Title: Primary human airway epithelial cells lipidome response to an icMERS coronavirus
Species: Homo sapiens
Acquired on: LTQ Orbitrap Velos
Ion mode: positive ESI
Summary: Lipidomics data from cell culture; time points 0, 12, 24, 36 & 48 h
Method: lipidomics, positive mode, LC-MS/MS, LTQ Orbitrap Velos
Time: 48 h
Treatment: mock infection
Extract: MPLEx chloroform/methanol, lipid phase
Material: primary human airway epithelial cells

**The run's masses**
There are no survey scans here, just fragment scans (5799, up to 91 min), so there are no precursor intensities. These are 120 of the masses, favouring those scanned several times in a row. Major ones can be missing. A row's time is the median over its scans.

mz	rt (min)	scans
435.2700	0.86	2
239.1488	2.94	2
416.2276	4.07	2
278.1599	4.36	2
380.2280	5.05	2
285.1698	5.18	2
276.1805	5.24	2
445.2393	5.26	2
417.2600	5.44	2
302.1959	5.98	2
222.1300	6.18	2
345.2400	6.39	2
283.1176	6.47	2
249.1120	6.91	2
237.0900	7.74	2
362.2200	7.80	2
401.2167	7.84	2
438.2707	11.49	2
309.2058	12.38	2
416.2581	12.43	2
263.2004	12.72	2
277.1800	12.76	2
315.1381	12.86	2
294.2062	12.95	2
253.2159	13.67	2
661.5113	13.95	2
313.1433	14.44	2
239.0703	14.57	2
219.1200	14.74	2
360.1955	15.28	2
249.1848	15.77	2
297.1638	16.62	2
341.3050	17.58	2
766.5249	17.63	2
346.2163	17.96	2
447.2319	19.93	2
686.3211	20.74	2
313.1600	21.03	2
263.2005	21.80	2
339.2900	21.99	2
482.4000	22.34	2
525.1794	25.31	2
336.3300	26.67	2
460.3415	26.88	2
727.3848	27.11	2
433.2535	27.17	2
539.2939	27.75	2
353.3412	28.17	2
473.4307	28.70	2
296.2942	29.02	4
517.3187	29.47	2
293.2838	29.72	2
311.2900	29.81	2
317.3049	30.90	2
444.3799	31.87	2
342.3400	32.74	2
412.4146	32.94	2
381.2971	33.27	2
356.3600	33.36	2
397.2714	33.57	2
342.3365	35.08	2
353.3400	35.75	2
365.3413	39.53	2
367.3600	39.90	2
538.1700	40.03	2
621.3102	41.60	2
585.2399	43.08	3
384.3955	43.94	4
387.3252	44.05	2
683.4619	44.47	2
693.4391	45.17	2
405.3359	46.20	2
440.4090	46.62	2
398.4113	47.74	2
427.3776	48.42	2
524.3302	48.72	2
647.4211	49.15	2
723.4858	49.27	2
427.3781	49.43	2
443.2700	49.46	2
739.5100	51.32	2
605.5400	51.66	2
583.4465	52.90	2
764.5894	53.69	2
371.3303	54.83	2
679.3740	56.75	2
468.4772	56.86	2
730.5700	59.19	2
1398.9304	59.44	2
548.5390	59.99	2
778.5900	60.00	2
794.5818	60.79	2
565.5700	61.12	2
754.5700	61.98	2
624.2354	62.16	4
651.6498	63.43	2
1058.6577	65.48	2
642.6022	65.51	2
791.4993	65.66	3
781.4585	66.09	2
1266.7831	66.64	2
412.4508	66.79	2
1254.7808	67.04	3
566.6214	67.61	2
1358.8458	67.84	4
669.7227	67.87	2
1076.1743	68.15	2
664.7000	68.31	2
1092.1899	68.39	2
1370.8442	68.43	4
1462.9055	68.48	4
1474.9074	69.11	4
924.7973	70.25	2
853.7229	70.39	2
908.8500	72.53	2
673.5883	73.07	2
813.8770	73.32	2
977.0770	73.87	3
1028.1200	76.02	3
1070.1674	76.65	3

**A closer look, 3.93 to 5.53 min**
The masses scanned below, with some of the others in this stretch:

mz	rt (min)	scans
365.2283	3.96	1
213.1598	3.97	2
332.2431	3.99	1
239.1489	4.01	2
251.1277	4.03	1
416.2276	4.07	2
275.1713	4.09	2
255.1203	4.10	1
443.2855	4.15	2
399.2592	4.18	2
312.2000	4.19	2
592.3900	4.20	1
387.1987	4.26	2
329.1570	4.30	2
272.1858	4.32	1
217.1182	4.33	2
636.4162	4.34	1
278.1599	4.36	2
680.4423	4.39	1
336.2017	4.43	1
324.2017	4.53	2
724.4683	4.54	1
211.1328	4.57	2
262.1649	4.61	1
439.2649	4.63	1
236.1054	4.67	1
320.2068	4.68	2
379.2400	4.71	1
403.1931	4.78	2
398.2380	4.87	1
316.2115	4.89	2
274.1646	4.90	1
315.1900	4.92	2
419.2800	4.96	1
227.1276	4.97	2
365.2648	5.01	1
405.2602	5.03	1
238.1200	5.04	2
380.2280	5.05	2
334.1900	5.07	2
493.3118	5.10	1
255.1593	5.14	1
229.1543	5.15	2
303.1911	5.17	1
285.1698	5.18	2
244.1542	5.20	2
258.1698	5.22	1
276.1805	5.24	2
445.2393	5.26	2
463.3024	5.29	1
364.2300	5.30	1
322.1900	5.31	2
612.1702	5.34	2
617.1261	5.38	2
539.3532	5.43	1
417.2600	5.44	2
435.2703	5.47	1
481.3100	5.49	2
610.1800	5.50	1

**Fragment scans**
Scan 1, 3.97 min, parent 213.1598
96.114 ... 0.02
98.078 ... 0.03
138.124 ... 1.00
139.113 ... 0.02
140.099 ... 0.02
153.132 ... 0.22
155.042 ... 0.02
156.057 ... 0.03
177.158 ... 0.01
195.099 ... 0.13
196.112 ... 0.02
Best ion formula, uncertain: C11H21N2O2+. Some main peaks are unassigned, so the spectrum may be mixed.

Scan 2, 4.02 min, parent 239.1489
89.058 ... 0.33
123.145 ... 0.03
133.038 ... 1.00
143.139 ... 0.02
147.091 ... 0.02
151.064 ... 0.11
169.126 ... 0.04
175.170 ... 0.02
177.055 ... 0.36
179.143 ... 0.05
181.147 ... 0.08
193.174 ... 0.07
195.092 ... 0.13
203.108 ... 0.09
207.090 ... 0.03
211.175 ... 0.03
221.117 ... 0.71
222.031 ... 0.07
Ion formula C10H23O6+; adduct and structure open. This scan alone may not settle the call. Some main peaks are unassigned, so the spectrum may be mixed.

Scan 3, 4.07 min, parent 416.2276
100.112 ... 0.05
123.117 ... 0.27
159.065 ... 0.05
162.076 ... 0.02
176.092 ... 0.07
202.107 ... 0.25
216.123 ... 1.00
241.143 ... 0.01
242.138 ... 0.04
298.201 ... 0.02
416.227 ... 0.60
Ion C20H34NO8+, likely [M+H]+ of C20H33NO8; structure open.
Peak formulas, by exact mass: 100.112 C6H14N+; 123.117 C9H15+; 159.065 C7H11O4+; 176.092 C7H14NO4+; 202.107 C9H16NO4+; 216.123 C10H18NO4+; 242.138 C12H20NO4+; 416.227 C20H34NO8+ (precursor)
Ranked candidates for C20H33NO8 [M+H]+: COC(=O)CCC(=O)OCCN1C(C)(C)CC(OC(=O)CCC(=O)O)CC1(C)C (in silico): 13%; none of these: 87%

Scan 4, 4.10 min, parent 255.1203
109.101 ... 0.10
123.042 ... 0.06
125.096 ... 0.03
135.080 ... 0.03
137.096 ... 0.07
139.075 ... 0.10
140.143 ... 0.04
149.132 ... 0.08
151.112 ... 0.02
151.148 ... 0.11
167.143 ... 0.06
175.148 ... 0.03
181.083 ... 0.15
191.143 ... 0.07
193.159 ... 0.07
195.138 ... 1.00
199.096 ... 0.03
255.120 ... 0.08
Best ion formula, uncertain: C11H20NaO5+. This spectrum alone may not be enough to confirm it. Some main peaks are unassigned, so the spectrum may be mixed.

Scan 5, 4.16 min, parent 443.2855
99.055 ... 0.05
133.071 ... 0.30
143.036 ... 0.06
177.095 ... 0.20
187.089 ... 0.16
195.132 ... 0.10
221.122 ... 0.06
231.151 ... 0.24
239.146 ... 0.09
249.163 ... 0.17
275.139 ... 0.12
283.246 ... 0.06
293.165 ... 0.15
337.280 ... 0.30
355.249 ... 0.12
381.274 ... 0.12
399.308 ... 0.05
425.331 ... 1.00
Best ion formula, uncertain: C20H43O10+. This scan alone may not settle the call. Some main peaks are unassigned, so the spectrum may be mixed.

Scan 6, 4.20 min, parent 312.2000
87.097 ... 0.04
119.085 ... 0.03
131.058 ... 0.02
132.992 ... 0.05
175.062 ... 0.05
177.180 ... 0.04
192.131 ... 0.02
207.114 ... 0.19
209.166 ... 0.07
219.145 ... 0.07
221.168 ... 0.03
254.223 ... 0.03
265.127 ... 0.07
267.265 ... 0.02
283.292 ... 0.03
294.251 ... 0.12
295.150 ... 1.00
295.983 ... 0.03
Ion formula C13H30NO7+; adduct and structure open. This scan alone may not settle the call. Some main peaks are unassigned, so the spectrum may be mixed.

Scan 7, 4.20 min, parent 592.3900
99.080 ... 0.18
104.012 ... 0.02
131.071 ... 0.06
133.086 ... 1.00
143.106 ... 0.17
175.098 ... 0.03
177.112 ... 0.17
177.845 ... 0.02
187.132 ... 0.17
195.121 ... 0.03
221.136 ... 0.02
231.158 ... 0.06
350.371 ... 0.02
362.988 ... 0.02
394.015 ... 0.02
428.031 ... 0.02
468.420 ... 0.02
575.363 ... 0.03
Best ion formula, uncertain: C26H58NO13+.
Peak formulas, by exact mass: 99.080 C6H11O+; 131.071 C6H11O3+; 133.086 C6H13O3+; 143.106 C8H15O2+; 177.112 C8H17O4+; 187.132 C10H19O3+; 231.158 C12H23O4+
Ranked candidates for C26H54O13 [M+NH4]+: OCCOCCOCCOCCOCCOCCCCOCCOCCOCCOCCOCCOCCO: 15%; none of these: 85%

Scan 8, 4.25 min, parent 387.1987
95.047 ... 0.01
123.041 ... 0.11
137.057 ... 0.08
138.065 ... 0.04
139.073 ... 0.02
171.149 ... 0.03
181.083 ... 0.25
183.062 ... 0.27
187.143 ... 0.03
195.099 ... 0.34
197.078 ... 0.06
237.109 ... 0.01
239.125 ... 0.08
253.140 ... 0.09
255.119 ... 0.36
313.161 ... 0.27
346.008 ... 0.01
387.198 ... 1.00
Ion C17H32NaO8+, likely [M+Na]+ of C17H32O8; structure open.
Peak formulas, by exact mass: 95.047 C4H8NaO+; 123.041 C5H8NaO2+; 137.057 C6H10NaO2+; 139.073 C6H12NaO2+; 181.083 C8H14NaO3+; 183.062 C7H12NaO4+; 195.099 C9H16NaO3+; 197.078 C8H14NaO4+; 239.125 C11H20NaO4+; 253.140 C12H22NaO4+; 255.119 C11H20NaO5+; 313.161 C14H26NaO6+ (loss of C3H6O2); 387.198 C17H32NaO8+ (precursor)

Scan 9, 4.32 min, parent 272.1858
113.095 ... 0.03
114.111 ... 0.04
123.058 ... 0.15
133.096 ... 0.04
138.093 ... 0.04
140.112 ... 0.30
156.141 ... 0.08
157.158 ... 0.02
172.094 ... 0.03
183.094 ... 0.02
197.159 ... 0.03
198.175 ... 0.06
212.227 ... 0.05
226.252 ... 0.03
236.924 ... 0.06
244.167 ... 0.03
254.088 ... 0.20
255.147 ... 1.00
Best ion formula, uncertain: C14H26NO4+. This scan alone may not settle the call.

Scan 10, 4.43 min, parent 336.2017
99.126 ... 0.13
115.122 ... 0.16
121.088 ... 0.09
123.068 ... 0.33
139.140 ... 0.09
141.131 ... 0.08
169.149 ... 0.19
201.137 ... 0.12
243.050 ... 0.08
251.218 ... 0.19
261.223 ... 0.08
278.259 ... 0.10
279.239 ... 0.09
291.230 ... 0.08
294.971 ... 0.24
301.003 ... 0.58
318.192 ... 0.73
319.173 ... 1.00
Precursor loses H2O to 318.192. Small ions: 115.122 C6H15N2+.

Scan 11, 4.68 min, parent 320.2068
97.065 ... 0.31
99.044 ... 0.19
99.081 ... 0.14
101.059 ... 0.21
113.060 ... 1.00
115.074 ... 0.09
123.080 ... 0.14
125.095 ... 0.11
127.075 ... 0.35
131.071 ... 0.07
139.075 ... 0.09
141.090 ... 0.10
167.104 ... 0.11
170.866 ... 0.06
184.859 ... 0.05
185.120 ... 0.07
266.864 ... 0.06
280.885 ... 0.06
Ion C15H30NO6+, likely [M+NH4]+ of C15H26O6; structure open.
Peak formulas, by exact mass: 97.065 C6H9O+; 99.044 C5H7O2+; 99.081 C6H11O+; 101.059 C5H9O2+; 113.060 C6H9O2+; 115.074 C6H11O2+; 123.080 C8H11O+; 125.095 C8H13O+; 127.075 C7H11O2+; 131.071 C6H11O3+; 139.075 C8H11O2+; 141.090 C8H13O2+
Ranked candidates for C15H26O6 [M+NH4]+: CC1(C)OCC(C2OC(C)(C)OC2C2COC(C)(C)O2)O1: 21%; none of these: 79%

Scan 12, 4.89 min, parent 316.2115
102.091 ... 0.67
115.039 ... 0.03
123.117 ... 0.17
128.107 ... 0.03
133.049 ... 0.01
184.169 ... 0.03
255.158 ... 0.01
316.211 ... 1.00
Ion C16H30NO5+, likely [M+H]+ of C16H29NO5; structure open. Likely class: Fatty Acyls.
Peak formulas, by exact mass: 102.091 C5H12NO+; 123.117 C9H15+; 128.107 C7H14NO+; 184.169 C11H22NO+; 316.211 C16H30NO5+ (precursor)
Ranked candidates for C16H29NO5 [M+H]+: COC(=O)CCC(=O)OCCN1C(C)(C)CC(O)CC1(C)C: 11%; CC1(C)CC(OC(=O)CCCC(=O)O)CC(C)(C)N1CCO (in silico): 3%; COC(=O)CCC(=O)OC1CC(C)(C)N(CCO)C(C)(C)C1 (in silico): 3%; none of these: 83%

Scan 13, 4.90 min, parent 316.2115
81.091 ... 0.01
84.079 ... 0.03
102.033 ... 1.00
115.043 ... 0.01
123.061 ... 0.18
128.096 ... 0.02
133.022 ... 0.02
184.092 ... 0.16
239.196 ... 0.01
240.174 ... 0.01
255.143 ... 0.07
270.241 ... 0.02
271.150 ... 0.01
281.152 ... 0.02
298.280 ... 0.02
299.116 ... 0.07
Ion C16H30NO5+, likely [M+H]+ of C16H29NO5; structure open. This scan alone may not settle the call.
Peak formulas, by exact mass: 102.033 C7H4N+
Ranked candidates for C16H29NO5 [M+H]+: COC(=O)CCC(=O)OCCN1C(C)(C)CC(O)CC1(C)C: 9%; CC1(C)CC(OC(=O)CCCC(=O)O)CC(C)(C)N1CCO (in silico): 3%; none of these: 88%

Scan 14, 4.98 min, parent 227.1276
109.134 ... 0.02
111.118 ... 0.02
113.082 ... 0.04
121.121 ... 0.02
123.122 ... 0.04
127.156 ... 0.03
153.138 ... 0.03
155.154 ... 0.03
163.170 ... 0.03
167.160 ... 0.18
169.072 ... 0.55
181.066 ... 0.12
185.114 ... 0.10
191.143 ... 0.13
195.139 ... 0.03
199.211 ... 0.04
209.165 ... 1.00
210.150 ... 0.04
Ion formula C12H19O4+; adduct and structure open. This scan alone may not settle the call. Some main peaks are unassigned, so the spectrum may be mixed.

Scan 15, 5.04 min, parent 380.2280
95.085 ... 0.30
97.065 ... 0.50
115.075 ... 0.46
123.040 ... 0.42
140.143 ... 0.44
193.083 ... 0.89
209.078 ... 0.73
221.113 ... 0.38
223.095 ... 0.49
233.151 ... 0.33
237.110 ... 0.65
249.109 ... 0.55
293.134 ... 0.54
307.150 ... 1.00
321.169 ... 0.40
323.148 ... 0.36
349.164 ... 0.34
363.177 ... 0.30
Small ions: 140.143 C9H18N+, 115.075 C6H11O2+, 97.065 C6H9O+, 95.085 C7H11+.

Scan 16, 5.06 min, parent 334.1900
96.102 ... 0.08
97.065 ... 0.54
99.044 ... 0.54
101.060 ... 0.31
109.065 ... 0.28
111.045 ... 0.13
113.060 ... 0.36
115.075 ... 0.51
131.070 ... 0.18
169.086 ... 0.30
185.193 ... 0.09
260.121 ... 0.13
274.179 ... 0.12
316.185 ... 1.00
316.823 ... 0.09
Small ions: 113.060 C6H9O2+, 111.045 C6H7O2+, 97.065 C6H9O+.

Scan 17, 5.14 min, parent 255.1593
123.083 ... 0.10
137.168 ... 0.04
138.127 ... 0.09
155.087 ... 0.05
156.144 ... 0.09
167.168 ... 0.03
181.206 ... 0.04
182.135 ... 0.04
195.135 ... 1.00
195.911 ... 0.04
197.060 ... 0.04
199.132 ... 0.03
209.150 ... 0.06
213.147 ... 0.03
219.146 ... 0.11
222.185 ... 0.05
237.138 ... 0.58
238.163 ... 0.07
Ion formula C14H23O4+; adduct and structure open. This scan alone may not settle the call. Some main peaks are unassigned, so the spectrum may be mixed.

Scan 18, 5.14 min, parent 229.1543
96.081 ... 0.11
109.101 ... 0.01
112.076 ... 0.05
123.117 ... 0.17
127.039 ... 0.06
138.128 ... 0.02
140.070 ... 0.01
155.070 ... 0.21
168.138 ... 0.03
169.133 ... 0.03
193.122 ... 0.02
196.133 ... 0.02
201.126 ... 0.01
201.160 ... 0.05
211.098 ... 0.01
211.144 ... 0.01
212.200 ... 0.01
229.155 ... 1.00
Ion formula C11H21N2O3+; adduct and structure open.
Peak formulas, by exact mass: 96.081 C6H10N+; 109.101 C8H13+; 112.076 C6H10NO+; 123.117 C9H15+; 127.039 C6H7O3+; 138.128 C9H16N+ (loss of C2H5NO3); 140.070 C7H10NO2+ (loss of C4H11NO); 155.070 C8H11O3+ (loss of C3H10N2); 168.138 C10H18NO+ (loss of CH3NO2); 169.133 C9H17N2O+ (loss of C2H4O2); 201.160 C10H21N2O2+ (loss of CO); 211.144 C11H19N2O2+ (loss of H2O); 229.155 C11H21N2O3+ (precursor)

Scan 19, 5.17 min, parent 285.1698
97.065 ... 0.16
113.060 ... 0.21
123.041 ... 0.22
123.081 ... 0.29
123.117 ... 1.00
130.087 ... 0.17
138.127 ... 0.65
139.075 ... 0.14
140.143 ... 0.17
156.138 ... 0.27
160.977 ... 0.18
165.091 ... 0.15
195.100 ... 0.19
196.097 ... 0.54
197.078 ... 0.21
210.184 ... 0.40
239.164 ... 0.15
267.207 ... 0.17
Precursor loses CH2O2 to 239.164, C6H10O5 to 123.117. Small ions: 140.143 C9H18N+, 138.127 C9H16N+, 123.117 C9H15+, 123.081 C8H11O+, 113.060 C6H9O2+, 97.065 C6H9O+.

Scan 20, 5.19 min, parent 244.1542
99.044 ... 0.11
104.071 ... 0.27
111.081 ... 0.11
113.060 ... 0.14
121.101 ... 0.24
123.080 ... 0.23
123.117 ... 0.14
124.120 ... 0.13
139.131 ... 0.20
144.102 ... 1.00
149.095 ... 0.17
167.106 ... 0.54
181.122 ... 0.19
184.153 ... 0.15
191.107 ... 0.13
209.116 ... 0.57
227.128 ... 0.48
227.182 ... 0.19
Ion formula C12H22NO4+; adduct and structure open.
Peak formulas, by exact mass: 99.044 C5H7O2+; 104.071 C4H10NO2+; 111.081 C7H11O+; 113.060 C6H9O2+; 121.101 C9H13+; 123.080 C8H11O+; 123.117 C9H15+; 144.102 C7H14NO2+; 149.095 C10H13O+; 167.106 C10H15O2+ (loss of C2H7NO2); 181.122 C11H17O2+ (loss of CH5NO2); 191.107 C12H15O2+ (loss of 2 H2O + NH3); 209.116 C12H17O3+ (loss of H2O + NH3); 227.128 C12H19O4+ (loss of NH3)

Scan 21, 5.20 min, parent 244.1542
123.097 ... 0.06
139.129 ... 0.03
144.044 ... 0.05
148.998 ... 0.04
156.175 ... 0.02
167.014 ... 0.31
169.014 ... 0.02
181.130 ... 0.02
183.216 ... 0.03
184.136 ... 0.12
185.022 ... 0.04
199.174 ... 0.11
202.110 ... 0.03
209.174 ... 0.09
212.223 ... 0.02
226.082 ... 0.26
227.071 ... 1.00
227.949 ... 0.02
Ion formula C12H22NO4+; adduct and structure open. This scan alone may not settle the call. Some main peaks are unassigned, so the spectrum may be mixed.

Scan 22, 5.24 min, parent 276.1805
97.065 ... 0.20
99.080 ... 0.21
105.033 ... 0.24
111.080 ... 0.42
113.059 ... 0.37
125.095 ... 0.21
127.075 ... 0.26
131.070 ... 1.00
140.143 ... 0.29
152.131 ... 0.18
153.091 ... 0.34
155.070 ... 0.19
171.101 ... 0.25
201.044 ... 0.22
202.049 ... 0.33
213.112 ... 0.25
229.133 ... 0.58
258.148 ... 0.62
Ion formula C13H26NO5+; adduct and structure open. This ion alone may not settle the call.

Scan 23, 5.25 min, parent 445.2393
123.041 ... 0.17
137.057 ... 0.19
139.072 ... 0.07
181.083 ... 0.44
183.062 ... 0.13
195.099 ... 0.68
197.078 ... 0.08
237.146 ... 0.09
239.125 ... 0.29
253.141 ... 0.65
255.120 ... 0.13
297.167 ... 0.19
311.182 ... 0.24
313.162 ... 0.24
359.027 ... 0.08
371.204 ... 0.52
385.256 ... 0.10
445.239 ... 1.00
Best ion formula, uncertain: C20H38NaO9+.
Peak formulas, by exact mass: 123.041 C5H8NaO2+; 137.057 C6H10NaO2+; 139.072 C6H12NaO2+; 181.083 C8H14NaO3+; 183.062 C7H12NaO4+; 195.099 C9H16NaO3+; 197.078 C8H14NaO4+; 237.146 C12H22NaO3+; 239.125 C11H20NaO4+; 253.141 C12H22NaO4+; 255.120 C11H20NaO5+; 297.167 C14H26NaO5+; 311.182 C15H28NaO5+; 313.162 C14H26NaO6+; 371.204 C17H32NaO7+ (loss of C3H6O2); 445.239 C20H38NaO9+ (precursor)

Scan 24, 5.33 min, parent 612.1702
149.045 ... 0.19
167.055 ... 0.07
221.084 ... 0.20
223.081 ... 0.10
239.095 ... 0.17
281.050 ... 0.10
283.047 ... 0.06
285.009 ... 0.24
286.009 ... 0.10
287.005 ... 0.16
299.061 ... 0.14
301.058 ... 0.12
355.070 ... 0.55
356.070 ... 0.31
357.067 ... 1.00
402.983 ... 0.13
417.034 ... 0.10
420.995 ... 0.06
Best ion formula, uncertain: C30H30NO13+. Likely class: Carboxylic acids and derivatives. This ion alone may not settle the call.
Peak formulas, by exact mass: 149.045 C5H9O5+; 167.055 C5H11O6+; 221.084 C15H11NO+•; 223.081 C8H15O7+; 239.095 C15H13NO2+•; 281.050 C9H13O10+; 285.009 C7H9O12+; 299.061 C9H15O11+; 301.058 C15H11NO6+•; 355.070 C18H13NO7+•; 357.067 C11H17O13+; 417.034 C18H11NO11+•

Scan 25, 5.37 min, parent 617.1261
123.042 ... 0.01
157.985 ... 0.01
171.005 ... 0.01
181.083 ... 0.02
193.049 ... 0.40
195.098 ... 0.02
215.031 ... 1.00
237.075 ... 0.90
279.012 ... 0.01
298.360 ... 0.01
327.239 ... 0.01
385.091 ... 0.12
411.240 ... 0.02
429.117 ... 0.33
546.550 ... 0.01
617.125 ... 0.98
Tentatively O=C(O)c1ccc(C(=O)OCCOC(=O)c2ccc(C(=O)OCCOC(=O)c3ccc(C(=O)OCCO)cc3)cc2)cc1 (C30H26O13, [M+Na]+). Likely class: Carboxylic acids and derivatives.
Peak formulas, by exact mass: 193.049 C10H9O4+; 215.031 C10H8NaO4+; 237.075 C12H13O5+; 617.125 C30H26NaO13+ (precursor)
Ranked candidates for C30H26O13 [M+Na]+: O=C(O)c1ccc(C(=O)OCCOC(=O)c2ccc(C(=O)OCCOC(=O)c3ccc(C(=O)OCCO)cc3)cc2)cc1: 68%; none of these: 32%

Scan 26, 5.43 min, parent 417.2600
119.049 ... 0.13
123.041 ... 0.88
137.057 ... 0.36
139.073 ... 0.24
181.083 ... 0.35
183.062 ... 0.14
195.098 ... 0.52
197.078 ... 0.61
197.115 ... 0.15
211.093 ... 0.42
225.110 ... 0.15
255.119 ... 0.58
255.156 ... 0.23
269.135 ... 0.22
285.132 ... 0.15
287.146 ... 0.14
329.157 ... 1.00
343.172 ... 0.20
Not annotated.

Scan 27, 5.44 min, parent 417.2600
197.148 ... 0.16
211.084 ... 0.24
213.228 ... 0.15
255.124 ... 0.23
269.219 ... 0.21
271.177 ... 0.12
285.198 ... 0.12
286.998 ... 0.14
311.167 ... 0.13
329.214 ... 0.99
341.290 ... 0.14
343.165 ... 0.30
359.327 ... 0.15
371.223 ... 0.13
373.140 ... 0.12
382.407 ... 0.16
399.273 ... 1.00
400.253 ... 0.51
Best ion formula, uncertain: C23H38NaO5+. Some main peaks are unassigned, so the spectrum may be mixed.

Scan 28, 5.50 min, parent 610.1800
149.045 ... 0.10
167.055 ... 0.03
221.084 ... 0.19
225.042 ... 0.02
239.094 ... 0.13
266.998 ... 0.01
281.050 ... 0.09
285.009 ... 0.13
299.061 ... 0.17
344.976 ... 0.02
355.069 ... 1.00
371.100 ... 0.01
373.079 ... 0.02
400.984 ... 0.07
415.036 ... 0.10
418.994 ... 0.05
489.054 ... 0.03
Likely siloxane background ion. This scan alone may not settle the call.

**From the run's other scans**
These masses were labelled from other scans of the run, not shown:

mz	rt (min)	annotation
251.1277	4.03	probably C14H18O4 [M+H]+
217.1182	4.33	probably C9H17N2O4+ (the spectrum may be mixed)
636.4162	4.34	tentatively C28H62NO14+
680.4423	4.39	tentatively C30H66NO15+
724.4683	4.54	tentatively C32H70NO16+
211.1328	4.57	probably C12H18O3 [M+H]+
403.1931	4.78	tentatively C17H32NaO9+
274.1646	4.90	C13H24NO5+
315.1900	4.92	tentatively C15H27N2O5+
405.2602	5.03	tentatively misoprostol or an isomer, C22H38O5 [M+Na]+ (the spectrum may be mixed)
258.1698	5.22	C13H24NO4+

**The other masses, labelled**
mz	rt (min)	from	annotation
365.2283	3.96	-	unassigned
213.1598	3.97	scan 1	tentatively C11H21N2O2+ (the spectrum may be mixed)
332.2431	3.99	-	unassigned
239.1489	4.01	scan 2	probably C10H23O6+ (the spectrum may be mixed)
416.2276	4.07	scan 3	probably C20H33NO8 [M+H]+
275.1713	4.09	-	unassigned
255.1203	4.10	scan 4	tentatively C11H20NaO5+ (the spectrum may be mixed)
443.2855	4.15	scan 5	tentatively C20H43O10+ (the spectrum may be mixed)
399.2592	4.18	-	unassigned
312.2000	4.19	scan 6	probably C13H30NO7+ (the spectrum may be mixed)
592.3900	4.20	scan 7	tentatively C26H58NO13+
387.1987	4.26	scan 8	probably C17H32O8 [M+Na]+
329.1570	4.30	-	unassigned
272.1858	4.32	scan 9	tentatively C14H26NO4+
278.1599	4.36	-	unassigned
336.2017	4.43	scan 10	unassigned
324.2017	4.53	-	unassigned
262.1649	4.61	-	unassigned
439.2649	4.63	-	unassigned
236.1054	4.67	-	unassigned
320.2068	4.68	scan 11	probably C15H26O6 [M+NH4]+
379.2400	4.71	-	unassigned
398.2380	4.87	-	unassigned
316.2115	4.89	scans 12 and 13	probably C16H29NO5 [M+H]+
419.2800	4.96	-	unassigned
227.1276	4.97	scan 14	probably C12H19O4+ (the spectrum may be mixed)
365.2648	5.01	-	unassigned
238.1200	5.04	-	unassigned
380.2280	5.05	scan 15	unassigned
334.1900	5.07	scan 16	unassigned
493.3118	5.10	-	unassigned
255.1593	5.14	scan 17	probably C14H23O4+ (the spectrum may be mixed)
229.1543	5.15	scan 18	C11H21N2O3+
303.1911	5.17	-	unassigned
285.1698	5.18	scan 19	unassigned
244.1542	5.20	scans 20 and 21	C12H22NO4+
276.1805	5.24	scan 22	probably C13H26NO5+
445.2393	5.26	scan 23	tentatively C20H38NaO9+
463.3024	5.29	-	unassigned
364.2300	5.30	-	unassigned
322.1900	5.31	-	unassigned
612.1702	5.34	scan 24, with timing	probably [M+NH4]+ of the molecule that gives 617.1261 (C30H26O13), usually a lab contaminant
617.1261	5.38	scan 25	tentatively O=C(O)c1ccc(C(=O)OCCOC(=O)c2ccc(C(=O)OCCOC(=O)c3ccc(C(=O)OCCO)cc3)cc2)cc1, C30H26O13 [M+Na]+, usually a lab contaminant
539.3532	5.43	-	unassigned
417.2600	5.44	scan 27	tentatively C23H38NaO5+ (the spectrum may be mixed)
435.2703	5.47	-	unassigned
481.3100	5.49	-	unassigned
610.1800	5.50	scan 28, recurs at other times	probably a siloxane background ion (perhaps background, or a peak's tail)

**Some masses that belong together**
- At 5.38 min, 2 masses probably come from one molecule, tentatively O=C(O)c1ccc(C(=O)OCCOC(=O)c2ccc(C(=O)OCCOC(=O)c3ccc(C(=O)OCCO)cc3)cc2)cc1 (C30H26O13), usually a lab contaminant: 617.1261 [M+Na]+ and 612.1702 [M+NH4]+.